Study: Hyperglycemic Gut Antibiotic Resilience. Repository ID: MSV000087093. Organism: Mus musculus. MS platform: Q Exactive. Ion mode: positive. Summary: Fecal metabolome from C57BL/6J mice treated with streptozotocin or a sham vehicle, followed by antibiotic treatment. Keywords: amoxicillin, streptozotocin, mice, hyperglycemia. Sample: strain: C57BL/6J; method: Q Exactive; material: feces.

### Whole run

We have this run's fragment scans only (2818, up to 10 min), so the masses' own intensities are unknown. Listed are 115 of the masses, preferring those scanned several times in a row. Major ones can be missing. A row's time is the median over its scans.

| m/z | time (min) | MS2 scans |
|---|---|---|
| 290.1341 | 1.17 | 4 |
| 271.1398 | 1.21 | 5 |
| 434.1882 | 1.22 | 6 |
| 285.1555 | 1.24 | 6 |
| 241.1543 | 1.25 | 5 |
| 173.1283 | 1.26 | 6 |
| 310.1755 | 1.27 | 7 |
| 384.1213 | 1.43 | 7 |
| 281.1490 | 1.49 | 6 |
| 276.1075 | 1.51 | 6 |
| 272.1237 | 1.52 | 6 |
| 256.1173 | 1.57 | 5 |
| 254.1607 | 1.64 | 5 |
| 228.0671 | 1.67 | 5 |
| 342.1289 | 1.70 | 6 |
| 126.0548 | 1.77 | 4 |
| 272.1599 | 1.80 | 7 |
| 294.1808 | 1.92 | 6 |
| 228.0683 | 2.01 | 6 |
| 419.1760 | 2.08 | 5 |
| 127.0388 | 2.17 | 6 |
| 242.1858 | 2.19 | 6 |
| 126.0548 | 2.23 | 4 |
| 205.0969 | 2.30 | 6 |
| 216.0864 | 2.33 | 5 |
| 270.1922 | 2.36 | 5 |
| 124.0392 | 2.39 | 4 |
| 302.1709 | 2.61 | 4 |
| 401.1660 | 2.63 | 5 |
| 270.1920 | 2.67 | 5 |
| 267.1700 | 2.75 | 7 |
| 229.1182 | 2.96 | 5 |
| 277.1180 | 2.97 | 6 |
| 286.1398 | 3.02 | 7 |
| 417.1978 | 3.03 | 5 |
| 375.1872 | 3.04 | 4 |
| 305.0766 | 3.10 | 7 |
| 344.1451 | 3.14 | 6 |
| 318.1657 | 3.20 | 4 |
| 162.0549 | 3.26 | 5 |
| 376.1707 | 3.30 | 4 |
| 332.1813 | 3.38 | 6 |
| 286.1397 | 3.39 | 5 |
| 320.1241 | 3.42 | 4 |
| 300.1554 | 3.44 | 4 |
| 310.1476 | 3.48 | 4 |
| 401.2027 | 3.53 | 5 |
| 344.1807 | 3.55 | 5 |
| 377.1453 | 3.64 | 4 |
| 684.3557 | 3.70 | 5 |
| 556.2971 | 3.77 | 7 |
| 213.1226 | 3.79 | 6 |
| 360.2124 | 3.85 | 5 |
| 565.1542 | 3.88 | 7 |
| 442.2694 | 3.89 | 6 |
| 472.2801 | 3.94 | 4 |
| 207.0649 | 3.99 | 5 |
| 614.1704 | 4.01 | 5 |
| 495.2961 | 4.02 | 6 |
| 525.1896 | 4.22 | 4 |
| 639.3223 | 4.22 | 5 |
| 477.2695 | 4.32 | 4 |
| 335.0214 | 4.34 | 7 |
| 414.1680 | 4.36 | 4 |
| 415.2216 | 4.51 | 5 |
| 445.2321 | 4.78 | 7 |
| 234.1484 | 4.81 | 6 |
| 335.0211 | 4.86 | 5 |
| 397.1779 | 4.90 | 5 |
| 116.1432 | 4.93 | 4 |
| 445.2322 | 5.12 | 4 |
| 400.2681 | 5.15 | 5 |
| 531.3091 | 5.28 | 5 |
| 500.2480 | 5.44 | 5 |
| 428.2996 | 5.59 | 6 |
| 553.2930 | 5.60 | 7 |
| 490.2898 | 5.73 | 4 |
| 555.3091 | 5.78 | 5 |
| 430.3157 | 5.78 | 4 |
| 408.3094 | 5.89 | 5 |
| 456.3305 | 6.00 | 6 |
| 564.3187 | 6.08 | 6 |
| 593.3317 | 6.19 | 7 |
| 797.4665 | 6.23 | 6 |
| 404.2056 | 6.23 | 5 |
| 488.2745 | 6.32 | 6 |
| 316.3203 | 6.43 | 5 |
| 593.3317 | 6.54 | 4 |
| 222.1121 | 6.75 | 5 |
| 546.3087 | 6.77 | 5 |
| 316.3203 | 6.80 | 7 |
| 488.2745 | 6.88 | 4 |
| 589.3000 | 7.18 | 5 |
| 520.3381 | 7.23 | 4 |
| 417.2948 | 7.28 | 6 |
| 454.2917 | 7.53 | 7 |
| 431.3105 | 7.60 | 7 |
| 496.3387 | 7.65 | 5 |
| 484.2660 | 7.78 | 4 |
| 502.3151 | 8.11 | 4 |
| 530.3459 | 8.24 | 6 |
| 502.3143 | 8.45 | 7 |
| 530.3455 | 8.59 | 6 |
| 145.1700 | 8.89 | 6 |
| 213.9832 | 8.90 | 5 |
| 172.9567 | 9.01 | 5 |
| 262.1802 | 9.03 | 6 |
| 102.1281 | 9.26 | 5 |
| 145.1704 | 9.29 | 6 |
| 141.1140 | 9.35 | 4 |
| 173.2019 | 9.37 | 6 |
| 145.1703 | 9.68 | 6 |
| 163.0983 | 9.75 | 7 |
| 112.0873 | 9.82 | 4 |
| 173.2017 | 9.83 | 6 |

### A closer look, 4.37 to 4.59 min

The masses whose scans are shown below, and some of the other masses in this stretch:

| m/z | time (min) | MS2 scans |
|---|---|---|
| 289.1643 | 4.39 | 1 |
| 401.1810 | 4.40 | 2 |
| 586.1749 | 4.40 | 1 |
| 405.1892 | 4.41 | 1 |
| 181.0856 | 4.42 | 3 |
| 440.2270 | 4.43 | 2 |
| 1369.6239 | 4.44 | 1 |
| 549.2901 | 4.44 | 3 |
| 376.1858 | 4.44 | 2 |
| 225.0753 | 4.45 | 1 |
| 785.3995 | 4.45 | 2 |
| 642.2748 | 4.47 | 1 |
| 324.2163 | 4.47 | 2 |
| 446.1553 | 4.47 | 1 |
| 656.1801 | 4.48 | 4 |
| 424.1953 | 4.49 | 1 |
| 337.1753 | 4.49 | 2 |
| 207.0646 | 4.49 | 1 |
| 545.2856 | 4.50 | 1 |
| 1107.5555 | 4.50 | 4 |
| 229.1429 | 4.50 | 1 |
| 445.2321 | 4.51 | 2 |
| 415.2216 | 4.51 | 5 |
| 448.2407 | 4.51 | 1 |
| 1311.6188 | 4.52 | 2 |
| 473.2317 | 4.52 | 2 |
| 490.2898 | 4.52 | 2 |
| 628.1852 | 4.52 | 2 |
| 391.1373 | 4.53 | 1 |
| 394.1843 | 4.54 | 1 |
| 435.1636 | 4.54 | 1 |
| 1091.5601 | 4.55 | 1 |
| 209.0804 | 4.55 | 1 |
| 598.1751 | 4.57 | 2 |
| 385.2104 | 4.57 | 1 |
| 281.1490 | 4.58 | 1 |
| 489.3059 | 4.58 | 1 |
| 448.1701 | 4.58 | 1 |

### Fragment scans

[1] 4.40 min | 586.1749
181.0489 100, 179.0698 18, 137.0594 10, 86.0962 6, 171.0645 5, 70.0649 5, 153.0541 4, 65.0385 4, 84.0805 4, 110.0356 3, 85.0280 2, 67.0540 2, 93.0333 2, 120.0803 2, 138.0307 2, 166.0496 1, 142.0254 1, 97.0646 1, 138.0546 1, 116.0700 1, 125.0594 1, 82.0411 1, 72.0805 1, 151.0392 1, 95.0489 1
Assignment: Ion C25H32NO15+, likely [M+NH4]+ of C25H28O15; structure open. Estimated probability 0.92.
Assigned peaks:
- 181.0489 = C9H9O4+
- 179.0698 = C10H11O3+
- 171.0645 = C8H11O4+
- 137.0594 = C8H9O2+

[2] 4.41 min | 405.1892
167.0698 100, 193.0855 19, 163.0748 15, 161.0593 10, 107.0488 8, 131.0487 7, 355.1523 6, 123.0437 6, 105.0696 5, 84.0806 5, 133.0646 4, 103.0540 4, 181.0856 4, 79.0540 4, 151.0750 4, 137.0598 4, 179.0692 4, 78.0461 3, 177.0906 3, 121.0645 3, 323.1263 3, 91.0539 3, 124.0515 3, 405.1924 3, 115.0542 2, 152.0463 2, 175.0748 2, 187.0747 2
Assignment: Composition C22H29O7+; not identified further. Estimated probability 1.00.
Assigned peaks:
- 405.1924 = C22H29O7+ precursor
- 355.1523 = C21H23O5+
- 193.0855 = C11H13O3+
- 167.0698 = C9H11O3+
- 163.0748 = C10H11O2+
- 161.0593 = C10H9O2+
- 133.0646 = C9H9O+
- 131.0487 = C9H7O+
- 123.0437 = C7H7O2+
- 107.0488 = C7H7O+
- 105.0696 = C8H9+
- 103.0540 = C8H7+

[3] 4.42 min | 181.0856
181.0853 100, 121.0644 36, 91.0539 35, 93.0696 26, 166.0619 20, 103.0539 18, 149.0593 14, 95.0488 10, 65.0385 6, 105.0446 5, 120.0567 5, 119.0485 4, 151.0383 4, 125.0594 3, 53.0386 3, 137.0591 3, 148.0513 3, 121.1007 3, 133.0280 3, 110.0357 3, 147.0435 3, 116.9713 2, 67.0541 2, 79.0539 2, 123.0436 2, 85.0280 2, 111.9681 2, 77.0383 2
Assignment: Composition C10H13O3+; not identified further. Estimated probability 1.00.
Assigned peaks:
- 181.0853 = C10H13O3+ precursor
- 166.0619 = C9H10O3+•
- 151.0383 = C8H7O3+ (loss of C2H6)
- 149.0593 = C9H9O2+ (loss of CH4O)
- 147.0435 = C9H7O2+
- 137.0591 = C8H9O2+ (loss of C2H4O)
- 133.0280 = C8H5O2+
- 125.0594 = C7H9O2+ (loss of C3H4O)
- 123.0436 = C7H7O2+ (loss of C3H6O)
- 121.0644 = C8H9O+ (loss of C2H4O2)
- 120.0567 = C8H8O+•
- 119.0485 = C8H7O+ (loss of C2H6O2)
- 103.0539 = C8H7+ (loss of C2H6O3)
- 95.0488 = C6H7O+ (loss of C4H6O2)
- 93.0696 = C7H9+ (loss of C3H4O3)
- 91.0539 = C7H7+ (loss of C3H6O3)
- 85.0280 = C4H5O2+ (loss of C6H8O)
- 79.0539 = C6H7+ (loss of C4H6O3)
- 77.0383 = C6H5+ (loss of C4H8O3)
- 67.0541 = C5H7+ (loss of C5H6O3)
- 65.0385 = C5H5+ (loss of C5H8O3)
- 53.0386 = C4H5+ (loss of C6H8O3)

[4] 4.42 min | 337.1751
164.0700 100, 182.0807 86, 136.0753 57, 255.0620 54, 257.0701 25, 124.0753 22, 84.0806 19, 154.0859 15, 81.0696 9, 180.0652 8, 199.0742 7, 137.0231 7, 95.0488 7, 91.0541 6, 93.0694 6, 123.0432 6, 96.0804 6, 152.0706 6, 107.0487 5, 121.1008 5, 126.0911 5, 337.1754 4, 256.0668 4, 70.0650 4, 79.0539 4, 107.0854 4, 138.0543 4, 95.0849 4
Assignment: Fragments with one fitting formula: 154.0859 C8H12NO2+, 152.0706 C8H10NO2+, 136.0753 C8H10NO+, 124.0753 C7H10NO+, 121.1008 C9H13+, 107.0487 C7H7O+, 96.0804 C6H10N+, 95.0488 C6H7O+, 93.0694 C7H9+, 91.0541 C7H7+, 84.0806 C5H10N+, 81.0696 C6H9+. Ranked ion formulas (unconfirmed): C17H25N2O5+ 0.27. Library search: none.

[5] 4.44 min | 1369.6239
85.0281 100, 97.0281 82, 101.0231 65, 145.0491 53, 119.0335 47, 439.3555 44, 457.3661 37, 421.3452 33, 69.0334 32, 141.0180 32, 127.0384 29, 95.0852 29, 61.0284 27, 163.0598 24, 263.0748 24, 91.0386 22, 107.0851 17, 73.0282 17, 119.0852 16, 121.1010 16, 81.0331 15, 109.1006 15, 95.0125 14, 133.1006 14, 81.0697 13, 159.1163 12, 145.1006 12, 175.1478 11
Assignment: Fragments with one fitting formula: 163.0598 C6H11O5+, 159.1163 C12H15+, 145.1006 C11H13+, 141.0180 C6H5O4+, 133.1006 C10H13+, 121.1010 C9H13+, 119.0852 C9H11+, 109.1006 C8H13+, 107.0851 C8H11+, 101.0231 C4H5O3+, 97.0281 C5H5O2+, 95.0852 C7H11+, 95.0125 C5H3O2+, 91.0386 C3H7O3+, 85.0281 C4H5O2+, 81.0697 C6H9+, 81.0331 C5H5O+, 73.0282 C3H5O2+, 69.0334 C4H5O+, 61.0284 C2H5O2+. No formula scored well. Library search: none.

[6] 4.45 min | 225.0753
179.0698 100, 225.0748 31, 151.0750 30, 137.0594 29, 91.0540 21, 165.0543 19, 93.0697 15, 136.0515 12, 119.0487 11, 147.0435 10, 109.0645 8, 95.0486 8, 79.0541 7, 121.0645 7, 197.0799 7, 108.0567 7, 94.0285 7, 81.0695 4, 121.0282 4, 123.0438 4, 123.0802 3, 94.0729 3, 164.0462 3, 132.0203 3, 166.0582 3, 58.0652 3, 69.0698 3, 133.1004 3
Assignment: Ion C11H13O5+, likely [M+H]+ of C11H12O5; structure open. Estimated probability 0.79.
Assigned peaks:
- 225.0748 = C11H13O5+ precursor
- 197.0799 = C10H13O4+ (loss of CO)
- 179.0698 = C10H11O3+ (loss of CH2O2)
- 165.0543 = C9H9O3+ (loss of C2H4O2)
- 151.0750 = C9H11O2+ (loss of C2H2O3)
- 147.0435 = C9H7O2+ (loss of C2H6O3)
- 137.0594 = C8H9O2+ (loss of C3H4O3)
- 136.0515 = C8H8O2+•
- 121.0645 = C8H9O+ (loss of C3H4O4)
- 119.0487 = C8H7O+ (loss of C3H6O4)
- 109.0645 = C7H9O+ (loss of C4H4O4)
- 95.0486 = C6H7O+ (loss of C5H6O4)
- 93.0697 = C7H9+ (loss of C4H4O5)
- 91.0540 = C7H7+ (loss of C4H6O5)
- 81.0695 = C6H9+ (loss of C5H4O5)
- 79.0541 = C6H7+ (loss of C5H6O5)

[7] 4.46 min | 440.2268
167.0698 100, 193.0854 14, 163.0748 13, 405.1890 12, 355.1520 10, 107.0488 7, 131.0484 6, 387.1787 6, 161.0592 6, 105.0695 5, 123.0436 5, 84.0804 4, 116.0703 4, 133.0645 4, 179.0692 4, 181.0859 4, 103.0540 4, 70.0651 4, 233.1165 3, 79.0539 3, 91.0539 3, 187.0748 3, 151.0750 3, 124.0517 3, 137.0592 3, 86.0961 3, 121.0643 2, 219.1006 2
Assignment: Tentatively 5,5'-Dimethoxysecoisolariciresinol, COc1cc(CC(CO)C(CO)Cc2cc(OC)c(O)c(OC)c2)cc(OC)c1O (C22H30O8, [M+NH4]+). Estimated probability 0.53. Class: Dibenzylbutane lignans.
Assigned peaks:
- 405.1890 = C22H29O7+ (loss of H2O + NH3)
- 387.1787 = C22H27O6+ (loss of 2 H2O + NH3)
- 355.1520 = C21H23O5+
- 193.0854 = C11H13O3+
- 167.0698 = C9H11O3+
- 163.0748 = C10H11O2+
- 161.0592 = C10H9O2+
- 133.0645 = C9H9O+
- 131.0484 = C9H7O+
- 123.0436 = C7H7O2+
- 107.0488 = C7H7O+
- 105.0695 = C8H9+
Ranked candidates for C22H30O8 [M+NH4]+:
- 5,5'-Dimethoxysecoisolariciresinol, COc1cc(CC(CO)C(CO)Cc2cc(OC)c(O)c(OC)c2)cc(OC)c1O 53%
- other 47%

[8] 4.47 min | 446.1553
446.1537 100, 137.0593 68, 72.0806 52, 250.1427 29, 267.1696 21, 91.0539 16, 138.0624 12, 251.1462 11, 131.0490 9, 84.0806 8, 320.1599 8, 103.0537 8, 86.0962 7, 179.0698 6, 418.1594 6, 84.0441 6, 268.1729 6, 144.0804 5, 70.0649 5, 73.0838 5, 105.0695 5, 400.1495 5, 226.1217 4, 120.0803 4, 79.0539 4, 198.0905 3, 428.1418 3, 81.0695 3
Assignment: Fragments with one fitting formula: 144.0804 C10H10N+, 120.0803 C8H10N+, 105.0695 C8H9+, 103.0537 C8H7+, 91.0539 C7H7+, 86.0962 C5H12N+, 84.0806 C5H10N+, 84.0441 C4H6NO+, 79.0539 C6H7+, 72.0806 C4H10N+, 70.0649 C4H8N+. No formula scored well. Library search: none.

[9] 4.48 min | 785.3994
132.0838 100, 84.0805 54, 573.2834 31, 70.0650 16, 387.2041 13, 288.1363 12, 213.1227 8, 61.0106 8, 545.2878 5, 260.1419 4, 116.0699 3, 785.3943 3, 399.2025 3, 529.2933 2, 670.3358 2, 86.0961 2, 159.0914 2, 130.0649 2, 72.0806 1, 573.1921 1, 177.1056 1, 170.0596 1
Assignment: Ion C38H57N8O8S+, likely [M+H]+ of C38H56N8O8S; structure open. Estimated probability 0.79.
Assigned peaks:
- 785.3943 = C38H57N8O8S+ precursor
- 132.0838 = C6H14NS+
- 84.0805 = C5H10N+
- 70.0650 = C4H8N+
- 61.0106 = C2H5S+
Ranked candidates for C38H56N8O8S [M+H]+:
- CSCCC(C(=O)NC(CCC(N)=O)C(=O)NC(C(=O)NC(Cc1c[nH]c2ccccc12)C(=O)N1CCCC1C(=O)N1CCCC1C(=O)O)C(C)C)N(C)C (in silico) 10%
- other 90%

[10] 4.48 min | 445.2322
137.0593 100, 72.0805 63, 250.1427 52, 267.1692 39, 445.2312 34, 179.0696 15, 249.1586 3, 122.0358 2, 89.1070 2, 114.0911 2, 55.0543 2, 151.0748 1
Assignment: Tentatively JBIR-94, COc1cc(CCC(=O)NCCCCNC(=O)CCc2ccc(O)c(OC)c2)ccc1O (C24H32N2O6, [M+H]+). Estimated probability 0.69.
Assigned peaks:
- 445.2312 = C24H33N2O6+ precursor
- 267.1692 = C14H23N2O3+ (loss of C10H10O3)
- 250.1427 = C14H20NO3+ (loss of C10H13NO3)
- 179.0696 = C10H11O3+
- 137.0593 = C8H9O2+
- 72.0805 = C4H10N+
Ranked candidates for C24H32N2O6 [M+H]+:
- JBIR-94, COc1cc(CCC(=O)NCCCCNC(=O)CCc2ccc(O)c(OC)c2)ccc1O 69%
- other 31%

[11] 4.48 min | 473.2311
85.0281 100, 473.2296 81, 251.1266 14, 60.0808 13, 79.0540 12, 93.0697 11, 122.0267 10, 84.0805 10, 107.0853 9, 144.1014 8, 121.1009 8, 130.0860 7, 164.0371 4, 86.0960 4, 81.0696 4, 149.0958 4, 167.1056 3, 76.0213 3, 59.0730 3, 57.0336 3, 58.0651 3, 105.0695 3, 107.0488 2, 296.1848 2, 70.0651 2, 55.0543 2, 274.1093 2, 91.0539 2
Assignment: Ion formula probably C22H37N2O7S+. Estimated probability 0.78.
Assigned peaks:
- 473.2296 = C22H37N2O7S+ precursor
- 251.1266 = C14H19O4+
- 164.0371 = C5H10NO3S+
- 144.1014 = C7H14NO2+
- 130.0860 = C6H12NO2+
- 122.0267 = C3H8NO2S+
- 121.1009 = C9H13+
- 107.0853 = C8H11+
- 93.0697 = C7H9+
- 86.0960 = C5H12N+
- 85.0281 = C4H5O2+
- 84.0805 = C5H10N+
- 79.0540 = C6H7+
- 60.0808 = C3H10N+
Ranked candidates for C22H36N2O7S [M+H]+:
- CCC=CCC=CC(CC(=O)OC(CC(=O)[O-])C[N+](C)(C)C)SCC(NC(C)=O)C(=O)O (in silico) 13%
- other 87%

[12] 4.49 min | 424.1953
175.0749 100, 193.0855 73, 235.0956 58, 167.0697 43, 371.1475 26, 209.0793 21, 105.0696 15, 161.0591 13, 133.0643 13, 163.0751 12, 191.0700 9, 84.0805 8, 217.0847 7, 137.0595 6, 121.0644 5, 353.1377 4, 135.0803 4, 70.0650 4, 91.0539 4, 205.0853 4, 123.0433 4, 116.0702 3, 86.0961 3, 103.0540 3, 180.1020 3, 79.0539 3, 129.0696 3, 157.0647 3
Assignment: Ion C21H30NO8+, likely [M+NH4]+ of C21H26O8; structure open. Estimated probability 0.98.
Assigned peaks:
- 371.1475 = C21H23O6+ (loss of 2 H2O + NH3)
- 353.1377 = C21H21O5+
- 235.0956 = C13H15O4+ (loss of C8H15NO4)
- 217.0847 = C13H13O3+
- 209.0793 = C11H13O4+
- 193.0855 = C11H13O3+
- 191.0700 = C11H11O3+
- 175.0749 = C11H11O2+
- 167.0697 = C9H11O3+
- 163.0751 = C10H11O2+
- 161.0591 = C10H9O2+
- 137.0595 = C8H9O2+
- 133.0643 = C9H9O+
- 121.0644 = C8H9O+
- 105.0696 = C8H9+

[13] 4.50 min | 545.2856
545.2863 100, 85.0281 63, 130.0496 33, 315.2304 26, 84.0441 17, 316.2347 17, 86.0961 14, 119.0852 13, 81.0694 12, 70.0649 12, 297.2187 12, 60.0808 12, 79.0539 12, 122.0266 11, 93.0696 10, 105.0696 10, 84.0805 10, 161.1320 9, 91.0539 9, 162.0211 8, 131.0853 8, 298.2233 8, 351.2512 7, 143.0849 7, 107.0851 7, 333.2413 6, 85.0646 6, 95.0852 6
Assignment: Fragments with one fitting formula: 161.1320 C12H17+, 143.0849 C11H11+, 131.0853 C10H11+, 130.0496 C5H8NO3+, 119.0852 C9H11+, 107.0851 C8H11+, 105.0696 C8H9+, 95.0852 C7H11+, 93.0696 C7H9+, 91.0539 C7H7+, 86.0961 C5H12N+, 85.0646 C5H9O+, 85.0281 C4H5O2+, 84.0805 C5H10N+, 84.0441 C4H6NO+, 81.0694 C6H9+, 79.0539 C6H7+, 70.0649 C4H8N+, 60.0808 C3H10N+. No formula scored well. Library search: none.

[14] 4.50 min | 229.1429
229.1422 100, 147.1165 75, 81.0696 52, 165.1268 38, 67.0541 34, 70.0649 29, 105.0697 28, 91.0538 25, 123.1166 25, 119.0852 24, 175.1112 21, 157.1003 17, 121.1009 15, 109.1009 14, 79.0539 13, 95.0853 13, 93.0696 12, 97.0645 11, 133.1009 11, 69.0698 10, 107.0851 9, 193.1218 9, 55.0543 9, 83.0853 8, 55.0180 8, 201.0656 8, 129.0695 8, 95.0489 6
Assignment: Mass differences fit 2 H2O to 193.1218, 3 H2O to 175.1112, CH2O2 + H2O to 165.1268, C6H10O4 to 83.0853. Fragments with one fitting formula: 165.1268 C11H17O+, 123.1166 C9H15+, 121.1009 C9H13+, 109.1009 C8H13+, 107.0851 C8H11+, 97.0645 C6H9O+, 95.0853 C7H11+, 95.0489 C6H7O+, 93.0696 C7H9+, 83.0853 C6H11+, 81.0696 C6H9+, 79.0539 C6H7+, 70.0649 C4H8N+, 69.0698 C5H9+, 67.0541 C5H7+, 55.0543 C4H7+, 55.0180 C3H3O+. No formula scored well. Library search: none.

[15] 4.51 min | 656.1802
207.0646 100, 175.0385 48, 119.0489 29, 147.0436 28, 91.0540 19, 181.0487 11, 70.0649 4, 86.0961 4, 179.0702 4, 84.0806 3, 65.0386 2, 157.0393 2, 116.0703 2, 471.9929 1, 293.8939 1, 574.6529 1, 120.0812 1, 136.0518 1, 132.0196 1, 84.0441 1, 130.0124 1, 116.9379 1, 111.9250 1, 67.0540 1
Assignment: Composition C28H34NO17+; not identified further. Estimated probability 0.96.
Assigned peaks:
- 207.0646 = C11H11O4+
- 181.0487 = C9H9O4+
- 175.0385 = C10H7O3+
- 147.0436 = C9H7O2+
- 119.0489 = C8H7O+
- 91.0540 = C7H7+

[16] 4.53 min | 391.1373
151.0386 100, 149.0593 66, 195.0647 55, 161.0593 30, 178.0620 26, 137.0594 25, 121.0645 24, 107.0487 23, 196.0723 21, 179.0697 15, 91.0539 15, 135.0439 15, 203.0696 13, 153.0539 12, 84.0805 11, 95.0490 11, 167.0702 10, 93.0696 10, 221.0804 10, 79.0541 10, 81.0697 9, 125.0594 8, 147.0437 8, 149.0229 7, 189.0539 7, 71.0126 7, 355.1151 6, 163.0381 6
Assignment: Fragments with one fitting formula: 167.0702 C9H11O3+, 125.0594 C7H9O2+, 121.0645 C8H9O+, 107.0487 C7H7O+, 95.0490 C6H7O+, 93.0696 C7H9+, 91.0539 C7H7+, 84.0805 C5H10N+, 81.0697 C6H9+, 79.0541 C6H7+, 71.0126 C3H3O2+. No formula scored well. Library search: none.

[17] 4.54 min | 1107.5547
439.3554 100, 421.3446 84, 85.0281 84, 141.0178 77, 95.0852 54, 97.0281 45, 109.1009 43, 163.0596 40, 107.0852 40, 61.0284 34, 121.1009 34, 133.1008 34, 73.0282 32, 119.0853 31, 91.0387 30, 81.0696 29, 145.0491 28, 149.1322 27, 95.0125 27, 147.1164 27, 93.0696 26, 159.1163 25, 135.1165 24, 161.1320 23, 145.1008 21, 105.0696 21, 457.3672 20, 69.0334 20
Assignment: Tentatively CC1(C)CC2C3=CCC4C5(C)CCC(OC6OC(C(=O)O)C(O)C(O)C6OC6OC(CO)C(O)C(O)C6OC6OC(CO)C(O)C(O)C6O)C(C)(CO)C5CCC4(C)C3(C)CCC2(C)C(OC2OCC(O)C(O)C2O)C1O or a related isomer (C53H86O24, [M+H]+). Estimated probability 0.53.
Assigned peaks:
- 457.3672 = C30H49O3+
- 439.3554 = C30H47O2+
- 421.3446 = C30H45O+
- 163.0596 = C6H11O5+
- 161.1320 = C12H17+
- 159.1163 = C12H15+
- 149.1322 = C11H17+
- 147.1164 = C11H15+
- 145.1008 = C11H13+
- 145.0491 = C6H9O4+
- 141.0178 = C6H5O4+
- 135.1165 = C10H15+
- 133.1008 = C10H13+
- 121.1009 = C9H13+
- 119.0853 = C9H11+
- 109.1009 = C8H13+
- 107.0852 = C8H11+
- 105.0696 = C8H9+
- 97.0281 = C5H5O2+
- 95.0852 = C7H11+
- 95.0125 = C5H3O2+
- 93.0696 = C7H9+
- 91.0387 = C3H7O3+
- 85.0281 = C4H5O2+
- 81.0696 = C6H9+
- 73.0282 = C3H5O2+
- 69.0334 = C4H5O+
- 61.0284 = C2H5O2+

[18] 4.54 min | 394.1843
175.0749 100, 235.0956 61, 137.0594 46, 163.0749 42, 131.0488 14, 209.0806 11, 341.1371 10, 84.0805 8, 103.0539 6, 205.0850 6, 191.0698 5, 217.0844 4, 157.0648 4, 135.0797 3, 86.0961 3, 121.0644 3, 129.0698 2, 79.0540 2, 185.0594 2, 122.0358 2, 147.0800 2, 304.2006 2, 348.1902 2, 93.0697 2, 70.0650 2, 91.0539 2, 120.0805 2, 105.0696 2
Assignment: Ion C20H28NO7+, likely [M+NH4]+ of C20H24O7; structure open. Estimated probability 0.99.
Assigned peaks:
- 341.1371 = C20H21O5+ (loss of 2 H2O + NH3)
- 235.0956 = C13H15O4+ (loss of C7H13NO3)
- 209.0806 = C11H13O4+ (loss of C9H15NO3)
- 205.0850 = C12H13O3+ (loss of C8H15NO4)
- 191.0698 = C11H11O3+
- 175.0749 = C11H11O2+
- 163.0749 = C10H11O2+
- 137.0594 = C8H9O2+
- 131.0488 = C9H7O+
- 103.0539 = C8H7+

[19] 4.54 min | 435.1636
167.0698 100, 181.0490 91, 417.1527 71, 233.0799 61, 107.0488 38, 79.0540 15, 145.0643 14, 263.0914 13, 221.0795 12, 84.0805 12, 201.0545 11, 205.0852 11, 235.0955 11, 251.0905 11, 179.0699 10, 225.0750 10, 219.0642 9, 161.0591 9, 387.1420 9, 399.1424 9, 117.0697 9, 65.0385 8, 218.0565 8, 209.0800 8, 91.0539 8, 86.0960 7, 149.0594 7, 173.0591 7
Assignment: Formula C22H26O9 ([M+H]+), rings plus double bonds: 10. No structure assigned.
Assigned peaks:
- 417.1527 = C22H25O8+ (loss of H2O)
- 399.1424 = C22H23O7+ (loss of 2 H2O)
- 387.1420 = C21H23O7+ (loss of CH4O2)
- 263.0914 = C14H15O5+ (loss of C8H12O4)
- 251.0905 = C13H15O5+ (loss of C9H12O4)
- 235.0955 = C13H15O4+
- 233.0799 = C13H13O4+
- 225.0750 = C11H13O5+
- 221.0795 = C12H13O4+
- 219.0642 = C12H11O4+
- 209.0800 = C11H13O4+
- 205.0852 = C12H13O3+
- 201.0545 = C12H9O3+
- 181.0490 = C9H9O4+
- 179.0699 = C10H11O3+
- 173.0591 = C11H9O2+
- 167.0698 = C9H11O3+
- 161.0591 = C10H9O2+
- 149.0594 = C9H9O2+
- 145.0643 = C10H9O+
- 117.0697 = C9H9+
- 107.0488 = C7H7O+
- 91.0539 = C7H7+
- 79.0540 = C6H7+
- 65.0385 = C5H5+

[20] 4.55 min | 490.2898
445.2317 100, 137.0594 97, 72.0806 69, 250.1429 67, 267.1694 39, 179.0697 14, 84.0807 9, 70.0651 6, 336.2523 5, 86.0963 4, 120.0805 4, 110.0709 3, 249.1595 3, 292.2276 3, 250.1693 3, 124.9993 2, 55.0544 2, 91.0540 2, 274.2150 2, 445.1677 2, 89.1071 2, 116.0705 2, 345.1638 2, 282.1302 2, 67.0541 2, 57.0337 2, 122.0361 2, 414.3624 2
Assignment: Ion formula probably C26H40N3O6+. This spectrum alone may not be enough to confirm it. Estimated probability 0.64.
Assigned peaks:
- 445.2317 = C24H33N2O6+ (loss of C2H7N)
- 336.2523 = C20H34NO3+ (loss of C6H6N2O3)
- 267.1694 = C14H23N2O3+
- 250.1429 = C14H20NO3+
- 179.0697 = C10H11O3+
- 137.0594 = C8H9O2+
- 86.0963 = C5H12N+
- 84.0807 = C5H10N+
- 72.0806 = C4H10N+
- 70.0651 = C4H8N+

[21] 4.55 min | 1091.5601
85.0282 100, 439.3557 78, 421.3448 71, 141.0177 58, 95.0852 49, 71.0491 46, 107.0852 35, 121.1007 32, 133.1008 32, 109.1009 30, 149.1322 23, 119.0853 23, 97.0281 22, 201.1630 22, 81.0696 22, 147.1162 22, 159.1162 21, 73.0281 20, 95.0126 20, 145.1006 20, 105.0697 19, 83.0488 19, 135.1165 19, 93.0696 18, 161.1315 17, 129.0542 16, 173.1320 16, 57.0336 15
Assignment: Tentatively Kudzusaponin SA3, CC1OC(OC2C(OC3C(OC4CCC5(C)C(CCC6(C)C5CC=C5C7CC(C)(C)C(O)C(OC8OCC(O)C(O)C8O)C7(C)CCC56C)C4(C)CO)OC(C(=O)O)C(O)C3O)OC(CO)C(O)C2O)C(O)C(O)C1O or a related isomer (C53H86O23, [M+H]+). Estimated probability 0.52. Class: Prenol lipids.
Assigned peaks:
- 439.3557 = C30H47O2+
- 421.3448 = C30H45O+
- 201.1630 = C15H21+
- 173.1320 = C13H17+
- 161.1315 = C12H17+
- 159.1162 = C12H15+
- 149.1322 = C11H17+
- 147.1162 = C11H15+
- 145.1006 = C11H13+
- 141.0177 = C6H5O4+
- 135.1165 = C10H15+
- 133.1008 = C10H13+
- 129.0542 = C6H9O3+
- 121.1007 = C9H13+
- 119.0853 = C9H11+
- 109.1009 = C8H13+
- 107.0852 = C8H11+
- 105.0697 = C8H9+
- 97.0281 = C5H5O2+
- 95.0852 = C7H11+
- 95.0126 = C5H3O2+
- 93.0696 = C7H9+
- 85.0282 = C4H5O2+
- 83.0488 = C5H7O+
- 81.0696 = C6H9+
- 73.0281 = C3H5O2+
- 71.0491 = C4H7O+
- 57.0336 = C3H5O+
Ranked candidates for C53H86O23 [M+H]+:
- Kudzusaponin SA3, CC1OC(OC2C(OC3C(OC4CCC5(C)C(CCC6(C)C5CC=C5C7CC(C)(C)C(O)C(OC8OCC(O)C(O)C8O)C7(C)CCC56C)C4(C)CO)OC(C(=O)O)C(O)C3O)OC(CO)C(O)C2O)C(O)C(O)C1O 11%
- CC1OC(OC2C(OC3C(OC4CCC5(C)C(CCC6(C)C5CC=C5C7CC(C)(CO)CC(O)C7(C)CCC56C)C4(C)CO)OC(C(=O)O)C(O)C3O)OC(CO)C(O)C2OC2OCC(O)C(O)C2O)C(O)C(O)C1O 4%
- other 85%

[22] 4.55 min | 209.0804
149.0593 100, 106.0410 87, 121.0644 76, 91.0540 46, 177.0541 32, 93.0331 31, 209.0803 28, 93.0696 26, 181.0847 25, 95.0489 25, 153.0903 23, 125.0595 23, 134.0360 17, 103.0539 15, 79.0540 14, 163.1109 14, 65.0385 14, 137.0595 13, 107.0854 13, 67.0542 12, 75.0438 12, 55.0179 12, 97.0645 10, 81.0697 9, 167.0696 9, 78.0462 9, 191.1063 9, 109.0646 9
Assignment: Composition C11H13O4+; not identified further. Estimated probability 1.00.
Assigned peaks:
- 209.0803 = C11H13O4+ precursor
- 181.0847 = C10H13O3+ (loss of CO)
- 177.0541 = C10H9O3+ (loss of CH4O)
- 167.0696 = C9H11O3+ (loss of C2H2O)
- 153.0903 = C9H13O2+ (loss of C2O2)
- 149.0593 = C9H9O2+ (loss of C2H4O2)
- 137.0595 = C8H9O2+ (loss of C3H4O2)
- 134.0360 = C8H6O2+•
- 125.0595 = C7H9O2+ (loss of C4H4O2)
- 121.0644 = C8H9O+ (loss of C3H4O3)
- 109.0646 = C7H9O+ (loss of C4H4O3)
- 107.0854 = C8H11+ (loss of C3H2O4)
- 106.0410 = C7H6O+•
- 103.0539 = C8H7+ (loss of C3H6O4)
- 97.0645 = C6H9O+ (loss of C5H4O3)
- 95.0489 = C6H7O+ (loss of C5H6O3)
- 93.0696 = C7H9+ (loss of C4H4O4)
- 93.0331 = C6H5O+ (loss of C5H8O3)
- 91.0540 = C7H7+ (loss of C4H6O4)
- 81.0697 = C6H9+ (loss of C5H4O4)
- 79.0540 = C6H7+ (loss of C5H6O4)
- 75.0438 = C3H7O2+ (loss of C8H6O2)
- 67.0542 = C5H7+ (loss of C6H6O4)
- 65.0385 = C5H5+ (loss of C6H8O4)
- 55.0179 = C3H3O+ (loss of C8H10O3)

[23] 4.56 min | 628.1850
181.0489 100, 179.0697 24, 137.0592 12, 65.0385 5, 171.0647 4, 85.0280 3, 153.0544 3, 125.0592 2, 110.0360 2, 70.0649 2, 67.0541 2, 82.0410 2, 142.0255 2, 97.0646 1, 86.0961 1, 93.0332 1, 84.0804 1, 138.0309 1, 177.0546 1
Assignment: Composition C27H34NO16+; not identified further. Estimated probability 0.97.
Assigned peaks:
- 181.0489 = C9H9O4+
- 179.0697 = C10H11O3+
- 171.0647 = C8H11O4+
- 137.0592 = C8H9O2+
- 65.0385 = C5H5+

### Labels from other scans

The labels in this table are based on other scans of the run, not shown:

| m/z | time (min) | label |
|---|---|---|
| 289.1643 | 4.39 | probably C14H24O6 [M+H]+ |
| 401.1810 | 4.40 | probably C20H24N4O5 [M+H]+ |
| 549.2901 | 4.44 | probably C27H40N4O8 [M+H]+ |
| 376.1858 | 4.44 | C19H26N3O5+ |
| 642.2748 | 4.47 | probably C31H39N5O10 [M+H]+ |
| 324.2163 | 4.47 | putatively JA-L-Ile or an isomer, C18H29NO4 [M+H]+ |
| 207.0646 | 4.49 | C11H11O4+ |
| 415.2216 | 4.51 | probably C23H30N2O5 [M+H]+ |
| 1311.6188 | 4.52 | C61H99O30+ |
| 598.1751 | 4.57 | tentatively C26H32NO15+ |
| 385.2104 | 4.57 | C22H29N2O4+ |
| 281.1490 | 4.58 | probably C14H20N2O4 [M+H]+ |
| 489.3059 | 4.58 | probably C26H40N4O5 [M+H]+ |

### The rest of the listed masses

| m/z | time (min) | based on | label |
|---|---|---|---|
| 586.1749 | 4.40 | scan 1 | probably C25H28O15 [M+NH4]+ |
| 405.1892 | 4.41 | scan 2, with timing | probably [M+H-H2O]+ of the molecule that gives 440.2270 (tentatively 5,5'-Dimethoxysecoisolariciresinol) |
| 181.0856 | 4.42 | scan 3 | C10H13O3+ |
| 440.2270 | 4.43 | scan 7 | tentatively 5,5'-Dimethoxysecoisolariciresinol, C22H30O8 [M+NH4]+ |
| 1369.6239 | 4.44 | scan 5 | unlabelled |
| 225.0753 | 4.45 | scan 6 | probably C11H12O5 [M+H]+ |
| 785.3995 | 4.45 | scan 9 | probably C38H56N8O8S [M+H]+ |
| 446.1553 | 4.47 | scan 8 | unlabelled |
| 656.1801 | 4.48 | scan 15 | C28H34NO17+ |
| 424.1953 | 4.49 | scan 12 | probably C21H26O8 [M+NH4]+ |
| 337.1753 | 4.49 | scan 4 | unlabelled |
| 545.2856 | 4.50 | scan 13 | unlabelled |
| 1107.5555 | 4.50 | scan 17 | tentatively CC1(C)CC2C3=CCC4C5(C)CCC(OC6OC(C(=O)O)C(O)C(O)C6OC6OC(CO)C(O)C(O)C6OC6OC(CO)C(O)C(O)C6O)C(C)(CO)C5CCC4(C)C3(C)CCC2(C)C(OC2OCC(O)C(O)C2O)C1O or an isomer, C53H86O24 [M+H]+ |
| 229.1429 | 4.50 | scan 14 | unlabelled |
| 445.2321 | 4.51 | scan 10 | tentatively JBIR-94, C24H32N2O6 [M+H]+ |
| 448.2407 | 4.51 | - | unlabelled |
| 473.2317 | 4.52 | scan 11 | tentatively C22H37N2O7S+ |
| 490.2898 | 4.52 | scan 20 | tentatively C26H40N3O6+ |
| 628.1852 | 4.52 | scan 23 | C27H34NO16+ |
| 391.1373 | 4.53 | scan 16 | unlabelled |
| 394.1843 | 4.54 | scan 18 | probably C20H24O7 [M+NH4]+ |
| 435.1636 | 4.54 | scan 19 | probably C22H26O9 [M+H]+ |
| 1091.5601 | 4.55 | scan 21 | tentatively Kudzusaponin SA3 or an isomer, C53H86O23 [M+H]+ |
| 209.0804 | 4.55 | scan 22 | C11H13O4+ |
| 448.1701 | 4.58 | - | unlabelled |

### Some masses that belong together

- At 4.43 min, 2 masses probably come from one molecule, tentatively 5,5'-Dimethoxysecoisolariciresinol (C22H30O8): 440.2270 [M+NH4]+ and 405.1892 [M+H-H2O]+.